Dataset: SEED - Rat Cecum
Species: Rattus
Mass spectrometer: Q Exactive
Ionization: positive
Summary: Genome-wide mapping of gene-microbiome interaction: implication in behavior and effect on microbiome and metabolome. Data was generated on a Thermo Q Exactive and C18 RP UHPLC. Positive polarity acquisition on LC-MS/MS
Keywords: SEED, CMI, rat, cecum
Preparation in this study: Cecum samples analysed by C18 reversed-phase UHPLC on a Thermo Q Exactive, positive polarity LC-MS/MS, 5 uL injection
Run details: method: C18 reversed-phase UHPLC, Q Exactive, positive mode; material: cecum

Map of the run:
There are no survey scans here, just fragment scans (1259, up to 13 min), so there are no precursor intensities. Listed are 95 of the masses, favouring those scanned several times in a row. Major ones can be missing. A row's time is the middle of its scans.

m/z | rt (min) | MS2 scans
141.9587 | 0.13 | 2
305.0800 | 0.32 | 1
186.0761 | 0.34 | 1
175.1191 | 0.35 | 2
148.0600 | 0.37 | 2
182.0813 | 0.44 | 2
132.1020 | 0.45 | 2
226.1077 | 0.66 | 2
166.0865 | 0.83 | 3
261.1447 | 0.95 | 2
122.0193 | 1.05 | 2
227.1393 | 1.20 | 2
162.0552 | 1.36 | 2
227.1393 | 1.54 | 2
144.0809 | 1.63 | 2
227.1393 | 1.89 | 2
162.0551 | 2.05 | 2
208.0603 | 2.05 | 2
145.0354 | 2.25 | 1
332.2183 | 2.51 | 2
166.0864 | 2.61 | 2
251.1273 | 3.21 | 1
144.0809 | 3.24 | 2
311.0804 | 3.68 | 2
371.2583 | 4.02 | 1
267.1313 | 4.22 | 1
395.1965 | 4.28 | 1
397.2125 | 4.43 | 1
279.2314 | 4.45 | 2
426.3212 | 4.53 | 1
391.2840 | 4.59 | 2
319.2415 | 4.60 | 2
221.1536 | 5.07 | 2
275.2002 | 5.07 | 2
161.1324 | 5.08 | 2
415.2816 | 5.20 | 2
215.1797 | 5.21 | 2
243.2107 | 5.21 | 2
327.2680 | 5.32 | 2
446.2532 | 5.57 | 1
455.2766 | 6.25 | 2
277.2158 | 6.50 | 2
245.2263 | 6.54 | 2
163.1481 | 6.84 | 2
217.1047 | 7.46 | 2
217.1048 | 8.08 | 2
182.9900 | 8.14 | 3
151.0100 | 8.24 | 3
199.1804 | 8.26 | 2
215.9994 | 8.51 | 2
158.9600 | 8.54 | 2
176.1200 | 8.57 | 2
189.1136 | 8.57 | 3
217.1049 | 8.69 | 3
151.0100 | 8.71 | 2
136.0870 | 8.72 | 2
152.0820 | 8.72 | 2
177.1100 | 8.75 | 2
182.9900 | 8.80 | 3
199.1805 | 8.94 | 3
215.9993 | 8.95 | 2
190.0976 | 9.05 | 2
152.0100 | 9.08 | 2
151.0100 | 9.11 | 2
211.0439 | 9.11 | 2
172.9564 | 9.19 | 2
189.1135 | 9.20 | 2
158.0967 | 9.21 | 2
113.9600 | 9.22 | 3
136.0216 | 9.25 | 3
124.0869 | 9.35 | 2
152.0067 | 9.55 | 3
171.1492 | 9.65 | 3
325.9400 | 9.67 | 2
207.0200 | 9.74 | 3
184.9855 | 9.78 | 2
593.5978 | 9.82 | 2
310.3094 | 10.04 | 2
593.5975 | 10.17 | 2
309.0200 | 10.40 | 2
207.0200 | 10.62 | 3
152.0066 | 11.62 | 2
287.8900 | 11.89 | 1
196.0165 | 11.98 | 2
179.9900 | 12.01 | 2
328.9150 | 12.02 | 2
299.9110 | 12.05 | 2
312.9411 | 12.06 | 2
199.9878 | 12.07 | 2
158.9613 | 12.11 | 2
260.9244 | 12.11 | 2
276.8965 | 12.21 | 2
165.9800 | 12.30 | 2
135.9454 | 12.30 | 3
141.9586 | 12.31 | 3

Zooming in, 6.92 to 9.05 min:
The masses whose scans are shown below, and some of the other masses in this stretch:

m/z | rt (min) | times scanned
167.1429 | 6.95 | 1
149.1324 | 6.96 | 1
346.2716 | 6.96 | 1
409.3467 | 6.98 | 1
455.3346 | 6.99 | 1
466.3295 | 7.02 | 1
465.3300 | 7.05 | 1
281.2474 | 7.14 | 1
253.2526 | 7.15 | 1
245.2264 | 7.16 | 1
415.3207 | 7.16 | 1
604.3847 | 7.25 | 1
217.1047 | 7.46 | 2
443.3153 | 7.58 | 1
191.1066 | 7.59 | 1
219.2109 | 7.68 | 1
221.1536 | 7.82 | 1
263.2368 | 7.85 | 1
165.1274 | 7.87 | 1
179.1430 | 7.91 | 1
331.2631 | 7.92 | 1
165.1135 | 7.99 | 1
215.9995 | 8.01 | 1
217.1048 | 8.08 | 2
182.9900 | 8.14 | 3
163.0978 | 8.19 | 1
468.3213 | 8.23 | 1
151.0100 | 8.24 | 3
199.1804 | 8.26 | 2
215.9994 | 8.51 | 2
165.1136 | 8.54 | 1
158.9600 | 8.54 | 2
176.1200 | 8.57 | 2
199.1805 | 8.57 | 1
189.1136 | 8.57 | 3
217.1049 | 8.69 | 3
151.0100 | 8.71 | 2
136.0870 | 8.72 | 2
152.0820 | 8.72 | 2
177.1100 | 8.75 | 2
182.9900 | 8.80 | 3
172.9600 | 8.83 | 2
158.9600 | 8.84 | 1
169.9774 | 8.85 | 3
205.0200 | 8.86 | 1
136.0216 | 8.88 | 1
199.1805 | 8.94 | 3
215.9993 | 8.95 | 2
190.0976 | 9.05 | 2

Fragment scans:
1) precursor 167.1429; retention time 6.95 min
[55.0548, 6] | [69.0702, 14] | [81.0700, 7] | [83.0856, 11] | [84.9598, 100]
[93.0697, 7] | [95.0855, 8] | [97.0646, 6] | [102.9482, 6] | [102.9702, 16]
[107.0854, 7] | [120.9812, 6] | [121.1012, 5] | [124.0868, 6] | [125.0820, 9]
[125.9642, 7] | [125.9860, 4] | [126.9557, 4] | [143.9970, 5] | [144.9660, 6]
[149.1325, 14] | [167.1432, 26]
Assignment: Ion formula C11H19O+; adduct and structure open. Much of the strong signal is not assigned to this ion.

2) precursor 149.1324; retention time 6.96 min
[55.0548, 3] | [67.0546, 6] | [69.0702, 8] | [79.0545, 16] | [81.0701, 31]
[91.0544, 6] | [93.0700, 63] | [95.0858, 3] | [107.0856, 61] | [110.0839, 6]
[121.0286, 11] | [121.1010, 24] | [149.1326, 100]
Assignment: Ion formula C11H17+; adduct and structure open.
Annotated peaks: 55.0548 = C4H7+ loss of C7H10; 67.0546 = C5H7+ loss of C6H10; 69.0702 = C5H9+ loss of C6H8; 79.0545 = C6H7+ loss of C5H10; 81.0701 = C6H9+ loss of C5H8; 91.0544 = C7H7+ loss of C4H10; 93.0700 = C7H9+ loss of C4H8; 95.0858 = C7H11+ loss of C4H6; 107.0856 = C8H11+ loss of C3H6; 121.1010 = C9H13+ loss of C2H4; 149.1326 = precursor

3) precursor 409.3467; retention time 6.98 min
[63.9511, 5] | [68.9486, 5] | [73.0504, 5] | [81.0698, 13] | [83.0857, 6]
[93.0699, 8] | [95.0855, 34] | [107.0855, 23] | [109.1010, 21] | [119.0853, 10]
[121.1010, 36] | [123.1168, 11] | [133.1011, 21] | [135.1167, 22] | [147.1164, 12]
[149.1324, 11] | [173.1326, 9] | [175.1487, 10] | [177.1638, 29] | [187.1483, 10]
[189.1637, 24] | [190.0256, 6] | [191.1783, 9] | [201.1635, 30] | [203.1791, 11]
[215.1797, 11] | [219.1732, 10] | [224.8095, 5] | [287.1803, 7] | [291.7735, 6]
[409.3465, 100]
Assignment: Ion formula C29H45O+; adduct and structure open.
Annotated peaks: 81.0698 = C6H9+; 83.0857 = C6H11+; 93.0699 = C7H9+; 95.0855 = C7H11+; 107.0855 = C8H11+; 109.1010 = C8H13+; 119.0853 = C9H11+; 121.1010 = C9H13+; 123.1168 = C9H15+; 133.1011 = C10H13+; 135.1167 = C10H15+; 147.1164 = C11H15+; 149.1324 = C11H17+; 173.1326 = C13H17+; 175.1487 = C13H19+; 177.1638 = C13H21+; 187.1483 = C14H19+; 189.1637 = C14H21+; 201.1635 = C15H21+; 203.1791 = C15H23+; 215.1797 = C16H23+ loss of C13H22O; 409.3465 = precursor

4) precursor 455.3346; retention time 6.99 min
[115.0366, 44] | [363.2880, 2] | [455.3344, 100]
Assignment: Ion formula C24H48NaO6+; adduct and structure open. Class: Fatty Acyls.
Annotated peaks: 115.0366 = C3H8NaO3+; 455.3344 = precursor

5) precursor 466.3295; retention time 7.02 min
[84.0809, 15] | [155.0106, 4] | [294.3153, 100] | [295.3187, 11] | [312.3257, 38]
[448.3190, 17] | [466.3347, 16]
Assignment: Ion C23H49NO6P+, likely [M+H]+ of C23H48NO6P; structure open. Class: Glycerophospholipids.
Candidates for C23H48NO6P [M+H]+, with the chance of each: CCCCCCCCC=CCCCCCCCCNCCOP(=O)(O)OCC(O)CO (in silico), p=0.09; not listed, p=0.91
Annotated peaks: 84.0809 = C5H10N+; 155.0106 = C3H8O5P+; 294.3153 = C20H40N+ loss of C3H9O6P; 312.3257 = C20H42NO+ loss of C3H7O5P; 448.3190 = C23H47NO5P+ loss of H2O; 466.3347 = precursor

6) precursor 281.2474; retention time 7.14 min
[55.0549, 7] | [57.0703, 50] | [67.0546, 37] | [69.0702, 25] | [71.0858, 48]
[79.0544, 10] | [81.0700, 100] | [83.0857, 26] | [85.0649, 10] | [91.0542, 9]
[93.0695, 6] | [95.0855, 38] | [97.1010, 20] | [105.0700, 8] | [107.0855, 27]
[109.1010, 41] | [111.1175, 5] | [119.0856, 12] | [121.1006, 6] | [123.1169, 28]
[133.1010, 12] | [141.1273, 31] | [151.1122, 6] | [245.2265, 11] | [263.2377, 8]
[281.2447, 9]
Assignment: Ion formula C18H33O2+; adduct and structure open. Class: Fatty Acyls.
Annotated peaks: 55.0549 = C4H7+; 57.0703 = C4H9+; 67.0546 = C5H7+; 69.0702 = C5H9+; 71.0858 = C5H11+; 79.0544 = C6H7+; 81.0700 = C6H9+; 83.0857 = C6H11+ loss of C12H22O2; 85.0649 = C5H9O+ loss of C13H24O; 91.0542 = C7H7+; 93.0695 = C7H9+ loss of C11H24O2; 95.0855 = C7H11+ loss of C11H22O2; 97.1010 = C7H13+ loss of C11H20O2; 105.0700 = C8H9+; 107.0855 = C8H11+ loss of C10H22O2; 109.1010 = C8H13+ loss of C10H20O2; 111.1175 = C8H15+ loss of C10H18O2; 119.0856 = C9H11+; 121.1006 = C9H13+ loss of C9H20O2; 123.1169 = C9H15+ loss of C9H18O2; 133.1010 = C10H13+; 141.1273 = C9H17O+ loss of C9H16O; 151.1122 = C10H15O+ loss of C8H18O; 245.2265 = C18H29+ loss of 2 H2O; 263.2377 = C18H31O+ loss of H2O; 281.2447 = precursor

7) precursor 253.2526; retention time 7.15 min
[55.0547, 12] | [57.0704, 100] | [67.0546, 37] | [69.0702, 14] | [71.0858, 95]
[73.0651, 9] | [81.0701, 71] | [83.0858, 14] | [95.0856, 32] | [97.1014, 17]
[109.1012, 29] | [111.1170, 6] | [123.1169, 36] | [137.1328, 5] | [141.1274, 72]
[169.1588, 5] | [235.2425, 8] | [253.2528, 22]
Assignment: Ion formula C17H33O+; adduct and structure open. Class: Fatty Acyls.
Annotated peaks: 55.0547 = C4H7+ loss of C13H26O; 57.0704 = C4H9+ loss of C13H24O; 67.0546 = C5H7+ loss of C12H26O; 69.0702 = C5H9+ loss of C12H24O; 71.0858 = C5H11+ loss of C12H22O; 73.0651 = C4H9O+ loss of C13H24; 81.0701 = C6H9+ loss of C11H24O; 83.0858 = C6H11+ loss of C11H22O; 95.0856 = C7H11+ loss of C10H22O; 97.1014 = C7H13+ loss of C10H20O; 109.1012 = C8H13+ loss of C9H20O; 111.1170 = C8H15+ loss of C9H18O; 123.1169 = C9H15+ loss of C8H18O; 137.1328 = C10H17+ loss of C7H16O; 141.1274 = C9H17O+ loss of C8H16; 169.1588 = C11H21O+ loss of C6H12; 235.2425 = C17H31+ loss of H2O; 253.2528 = precursor

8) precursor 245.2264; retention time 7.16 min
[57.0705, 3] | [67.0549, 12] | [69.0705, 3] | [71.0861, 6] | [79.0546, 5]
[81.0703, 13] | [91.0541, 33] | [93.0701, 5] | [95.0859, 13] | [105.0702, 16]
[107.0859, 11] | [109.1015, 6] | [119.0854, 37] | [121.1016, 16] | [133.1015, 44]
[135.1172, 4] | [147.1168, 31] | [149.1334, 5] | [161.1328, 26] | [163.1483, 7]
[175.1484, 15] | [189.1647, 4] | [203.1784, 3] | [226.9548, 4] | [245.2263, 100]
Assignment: Ion formula C18H29+; adduct and structure open.
Annotated peaks: 57.0705 = C4H9+ loss of C14H20; 67.0549 = C5H7+ loss of C13H22; 69.0705 = C5H9+ loss of C13H20; 71.0861 = C5H11+ loss of C13H18; 79.0546 = C6H7+ loss of C12H22; 81.0703 = C6H9+ loss of C12H20; 91.0541 = C7H7+ loss of C11H22; 93.0701 = C7H9+ loss of C11H20; 95.0859 = C7H11+ loss of C11H18; 105.0702 = C8H9+ loss of C10H20; 107.0859 = C8H11+ loss of C10H18; 109.1015 = C8H13+ loss of C10H16; 119.0854 = C9H11+ loss of C9H18; 121.1016 = C9H13+ loss of C9H16; 133.1015 = C10H13+ loss of C8H16; 135.1172 = C10H15+ loss of C8H14; 147.1168 = C11H15+ loss of C7H14; 149.1334 = C11H17+ loss of C7H12; 161.1328 = C12H17+ loss of C6H12; 163.1483 = C12H19+ loss of C6H10; 175.1484 = C13H19+ loss of C5H10; 189.1647 = C14H21+ loss of C4H8; 245.2263 = precursor

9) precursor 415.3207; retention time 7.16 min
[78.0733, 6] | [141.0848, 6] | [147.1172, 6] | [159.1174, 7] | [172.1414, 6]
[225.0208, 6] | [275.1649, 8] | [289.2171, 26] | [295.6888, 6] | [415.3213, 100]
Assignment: Ion formula C27H43O3+; adduct and structure open.
Candidates for C27H42O3 [M+H]+, with the chance of each: C=CCOC(=O)CCC(C)C1CCC2C3CC=C4CC(O)CCC4(C)C3CCC12C, p=0.11; diosgenin, CC1CCC2(OC1)OC1CC3C4CC=C5CC(O)CCC5(C)C4CCC3(C)C1C2C, p=0.07; COC(=O)CCCC=C(C)C1CCC2C3CC=C4CC(O)CCC4(C)C3CCC12C, p=0.06; CCCCCC(=O)OC1CCC2(C)C(=CCC3C2CCC2(C)C(C(C)=O)CCC32)C1, p=0.06; not listed, p=0.70
Annotated peaks: 147.1172 = C11H15+; 159.1174 = C12H15+; 275.1649 = C17H23O3+ loss of C10H20; 289.2171 = C19H29O2+ loss of C8H14O; 415.3213 = precursor

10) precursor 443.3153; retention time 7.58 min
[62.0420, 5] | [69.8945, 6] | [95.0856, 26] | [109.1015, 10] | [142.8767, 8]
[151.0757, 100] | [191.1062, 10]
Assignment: Ion formula C28H43O4+; adduct and structure open.
Candidates for C28H42O4 [M+H]+, with the chance of each: CC(=CCCC1(C)CCc2c(C)c(O)cc(C)c2O1)CCC=C(C)CCCC(C)C(=O)O, p=0.14; COc1cc(C)c2c(c1)CCC(C)(CCC=C(C)CCC=C(C)CCCC(C)C(=O)O)O2, p=0.13; CC(=CCCC1(C)CCc2cc(O)c(C)c(C)c2O1)CCC=C(C)CCCC(C)C(=O)O (in silico), p=0.06; not listed, p=0.67
Annotated peaks: 95.0856 = C7H11+; 109.1015 = C8H13+; 151.0757 = C9H11O2+; 191.1062 = C12H15O2+

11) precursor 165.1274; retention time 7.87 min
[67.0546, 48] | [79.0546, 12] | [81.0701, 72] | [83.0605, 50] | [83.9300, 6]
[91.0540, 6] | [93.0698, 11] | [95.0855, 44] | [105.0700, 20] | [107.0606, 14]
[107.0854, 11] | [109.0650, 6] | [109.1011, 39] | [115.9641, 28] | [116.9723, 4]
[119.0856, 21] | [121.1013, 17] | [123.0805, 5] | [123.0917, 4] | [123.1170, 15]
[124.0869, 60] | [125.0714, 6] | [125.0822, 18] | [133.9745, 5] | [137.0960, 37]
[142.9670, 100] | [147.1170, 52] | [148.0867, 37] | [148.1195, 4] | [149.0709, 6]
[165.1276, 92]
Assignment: Ion formula C11H17O+; adduct and structure open.
Annotated peaks: 67.0546 = C5H7+ loss of C6H10O; 79.0546 = C6H7+ loss of C5H10O; 81.0701 = C6H9+ loss of C5H8O; 91.0540 = C7H7+ loss of C4H10O; 93.0698 = C7H9+ loss of C4H8O; 95.0855 = C7H11+ loss of C4H6O; 105.0700 = C8H9+ loss of C3H8O; 107.0854 = C8H11+ loss of C3H6O; 109.0650 = C7H9O+ loss of C4H8; 109.1011 = C8H13+ loss of C3H4O; 119.0856 = C9H11+ loss of C2H6O; 121.1013 = C9H13+ loss of C2H4O; 123.0805 = C8H11O+ loss of C3H6; 123.1170 = C9H15+ loss of C2H2O; 137.0960 = C9H13O+ loss of C2H4; 147.1170 = C11H15+ loss of H2O; 165.1276 = precursor

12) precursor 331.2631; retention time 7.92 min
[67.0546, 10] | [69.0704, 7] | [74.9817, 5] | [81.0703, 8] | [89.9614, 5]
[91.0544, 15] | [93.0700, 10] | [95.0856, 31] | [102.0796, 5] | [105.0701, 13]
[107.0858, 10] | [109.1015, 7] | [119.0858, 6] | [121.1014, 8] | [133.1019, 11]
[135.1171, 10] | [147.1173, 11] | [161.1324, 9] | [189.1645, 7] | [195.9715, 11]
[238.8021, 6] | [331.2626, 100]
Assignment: Ion formula C22H35O2+; adduct and structure open. Class: Fatty Acyls.
Annotated peaks: 67.0546 = C5H7+; 69.0704 = C5H9+; 81.0703 = C6H9+; 91.0544 = C7H7+; 93.0700 = C7H9+; 95.0856 = C7H11+; 105.0701 = C8H9+; 107.0858 = C8H11+; 109.1015 = C8H13+; 119.0858 = C9H11+; 121.1014 = C9H13+; 133.1019 = C10H13+ loss of C12H22O2; 135.1171 = C10H15+ loss of C12H20O2; 147.1173 = C11H15+ loss of C11H20O2; 161.1324 = C12H17+ loss of C10H18O2; 189.1645 = C14H21+ loss of C8H14O2; 331.2626 = precursor

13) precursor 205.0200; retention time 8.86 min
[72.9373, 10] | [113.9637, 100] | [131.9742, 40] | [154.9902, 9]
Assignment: Likely inorganic or metal-containing ion.

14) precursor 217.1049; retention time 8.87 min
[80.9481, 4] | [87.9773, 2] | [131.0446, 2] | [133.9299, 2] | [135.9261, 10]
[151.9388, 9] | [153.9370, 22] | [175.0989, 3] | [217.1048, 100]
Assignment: Likely inorganic or metal-containing ion.

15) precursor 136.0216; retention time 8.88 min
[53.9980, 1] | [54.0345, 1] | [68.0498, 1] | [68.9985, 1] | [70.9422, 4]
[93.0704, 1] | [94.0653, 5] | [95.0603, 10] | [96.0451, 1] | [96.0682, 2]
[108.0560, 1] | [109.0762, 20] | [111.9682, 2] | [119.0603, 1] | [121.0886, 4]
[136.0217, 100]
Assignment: Best ion formula, uncertain: C7H6NS+.

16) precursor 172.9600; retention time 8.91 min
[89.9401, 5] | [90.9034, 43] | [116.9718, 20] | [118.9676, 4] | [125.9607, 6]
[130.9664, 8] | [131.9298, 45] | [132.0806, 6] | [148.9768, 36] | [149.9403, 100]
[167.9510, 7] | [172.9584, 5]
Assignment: Likely inorganic or metal-containing ion.

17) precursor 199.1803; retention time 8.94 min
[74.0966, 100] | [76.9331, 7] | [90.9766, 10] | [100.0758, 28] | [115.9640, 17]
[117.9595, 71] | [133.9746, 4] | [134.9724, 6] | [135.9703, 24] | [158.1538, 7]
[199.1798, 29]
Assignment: Ion C11H23N2O+, likely [M+H]+ of C11H22N2O; structure open. Class: Organic carbonic acids and derivatives.
Candidates for C11H22N2O [M+H]+, with the chance of each: 3-cyclohexyl-1,1-diethylurea, CCN(CC)C(=O)NC1CCCCC1, p=0.49; not listed, p=0.51
Annotated peaks: 74.0966 = C4H12N+ loss of C7H11NO; 100.0758 = C5H10NO+ loss of C6H13N; 158.1538 = C9H20NO+ loss of C2H3N; 199.1798 = precursor

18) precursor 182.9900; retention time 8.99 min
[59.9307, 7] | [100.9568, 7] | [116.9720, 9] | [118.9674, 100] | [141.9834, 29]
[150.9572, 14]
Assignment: Likely inorganic or metal-containing ion.

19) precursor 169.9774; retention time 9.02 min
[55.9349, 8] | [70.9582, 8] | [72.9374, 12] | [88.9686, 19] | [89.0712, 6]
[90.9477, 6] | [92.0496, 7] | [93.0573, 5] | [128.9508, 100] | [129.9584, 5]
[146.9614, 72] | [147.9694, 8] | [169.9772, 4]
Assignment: Likely inorganic or metal-containing ion.

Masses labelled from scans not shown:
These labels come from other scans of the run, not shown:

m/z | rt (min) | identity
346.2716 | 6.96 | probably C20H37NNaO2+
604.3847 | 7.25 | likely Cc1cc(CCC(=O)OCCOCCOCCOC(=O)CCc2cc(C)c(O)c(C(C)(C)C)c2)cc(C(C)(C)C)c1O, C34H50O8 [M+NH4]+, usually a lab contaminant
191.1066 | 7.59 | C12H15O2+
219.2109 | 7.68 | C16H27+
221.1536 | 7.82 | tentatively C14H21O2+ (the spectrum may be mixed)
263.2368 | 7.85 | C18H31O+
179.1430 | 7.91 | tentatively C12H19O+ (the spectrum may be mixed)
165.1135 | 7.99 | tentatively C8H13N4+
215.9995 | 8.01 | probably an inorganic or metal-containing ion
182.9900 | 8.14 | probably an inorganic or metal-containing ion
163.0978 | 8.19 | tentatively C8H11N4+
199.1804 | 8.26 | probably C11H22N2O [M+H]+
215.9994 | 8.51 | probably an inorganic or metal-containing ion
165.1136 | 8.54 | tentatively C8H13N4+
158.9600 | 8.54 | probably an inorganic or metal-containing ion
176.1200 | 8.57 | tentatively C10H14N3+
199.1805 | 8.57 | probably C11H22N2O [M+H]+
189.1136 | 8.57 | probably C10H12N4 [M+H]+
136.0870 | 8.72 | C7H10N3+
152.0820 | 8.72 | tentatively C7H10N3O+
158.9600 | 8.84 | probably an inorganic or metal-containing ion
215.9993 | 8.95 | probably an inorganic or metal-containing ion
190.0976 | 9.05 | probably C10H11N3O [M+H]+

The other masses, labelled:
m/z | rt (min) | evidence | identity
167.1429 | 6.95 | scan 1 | probably C11H19O+ (the spectrum may be mixed)
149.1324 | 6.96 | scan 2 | C11H17+
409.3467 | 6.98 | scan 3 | C29H45O+
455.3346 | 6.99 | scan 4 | C24H48NaO6+
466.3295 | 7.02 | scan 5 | probably C23H48NO6P [M+H]+
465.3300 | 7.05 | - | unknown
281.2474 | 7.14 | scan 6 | C18H33O2+
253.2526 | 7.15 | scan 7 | C17H33O+
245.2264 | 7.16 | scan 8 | C18H29+
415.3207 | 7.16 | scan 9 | C27H43O3+
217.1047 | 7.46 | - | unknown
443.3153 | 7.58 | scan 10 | C28H43O4+
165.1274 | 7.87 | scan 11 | C11H17O+
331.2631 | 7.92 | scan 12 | C22H35O2+
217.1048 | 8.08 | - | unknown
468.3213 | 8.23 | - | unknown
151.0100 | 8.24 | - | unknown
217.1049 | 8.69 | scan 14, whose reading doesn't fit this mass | unknown
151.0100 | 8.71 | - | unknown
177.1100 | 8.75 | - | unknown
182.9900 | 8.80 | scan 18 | probably an inorganic or metal-containing ion
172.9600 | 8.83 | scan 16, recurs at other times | probably an inorganic or metal-containing ion (perhaps background, or a peak's tail)
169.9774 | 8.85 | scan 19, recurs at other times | probably an inorganic or metal-containing ion (perhaps background, or a peak's tail)
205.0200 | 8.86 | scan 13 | probably an inorganic or metal-containing ion
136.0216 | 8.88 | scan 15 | tentatively C7H6NS+
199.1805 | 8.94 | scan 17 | probably C11H22N2O [M+H]+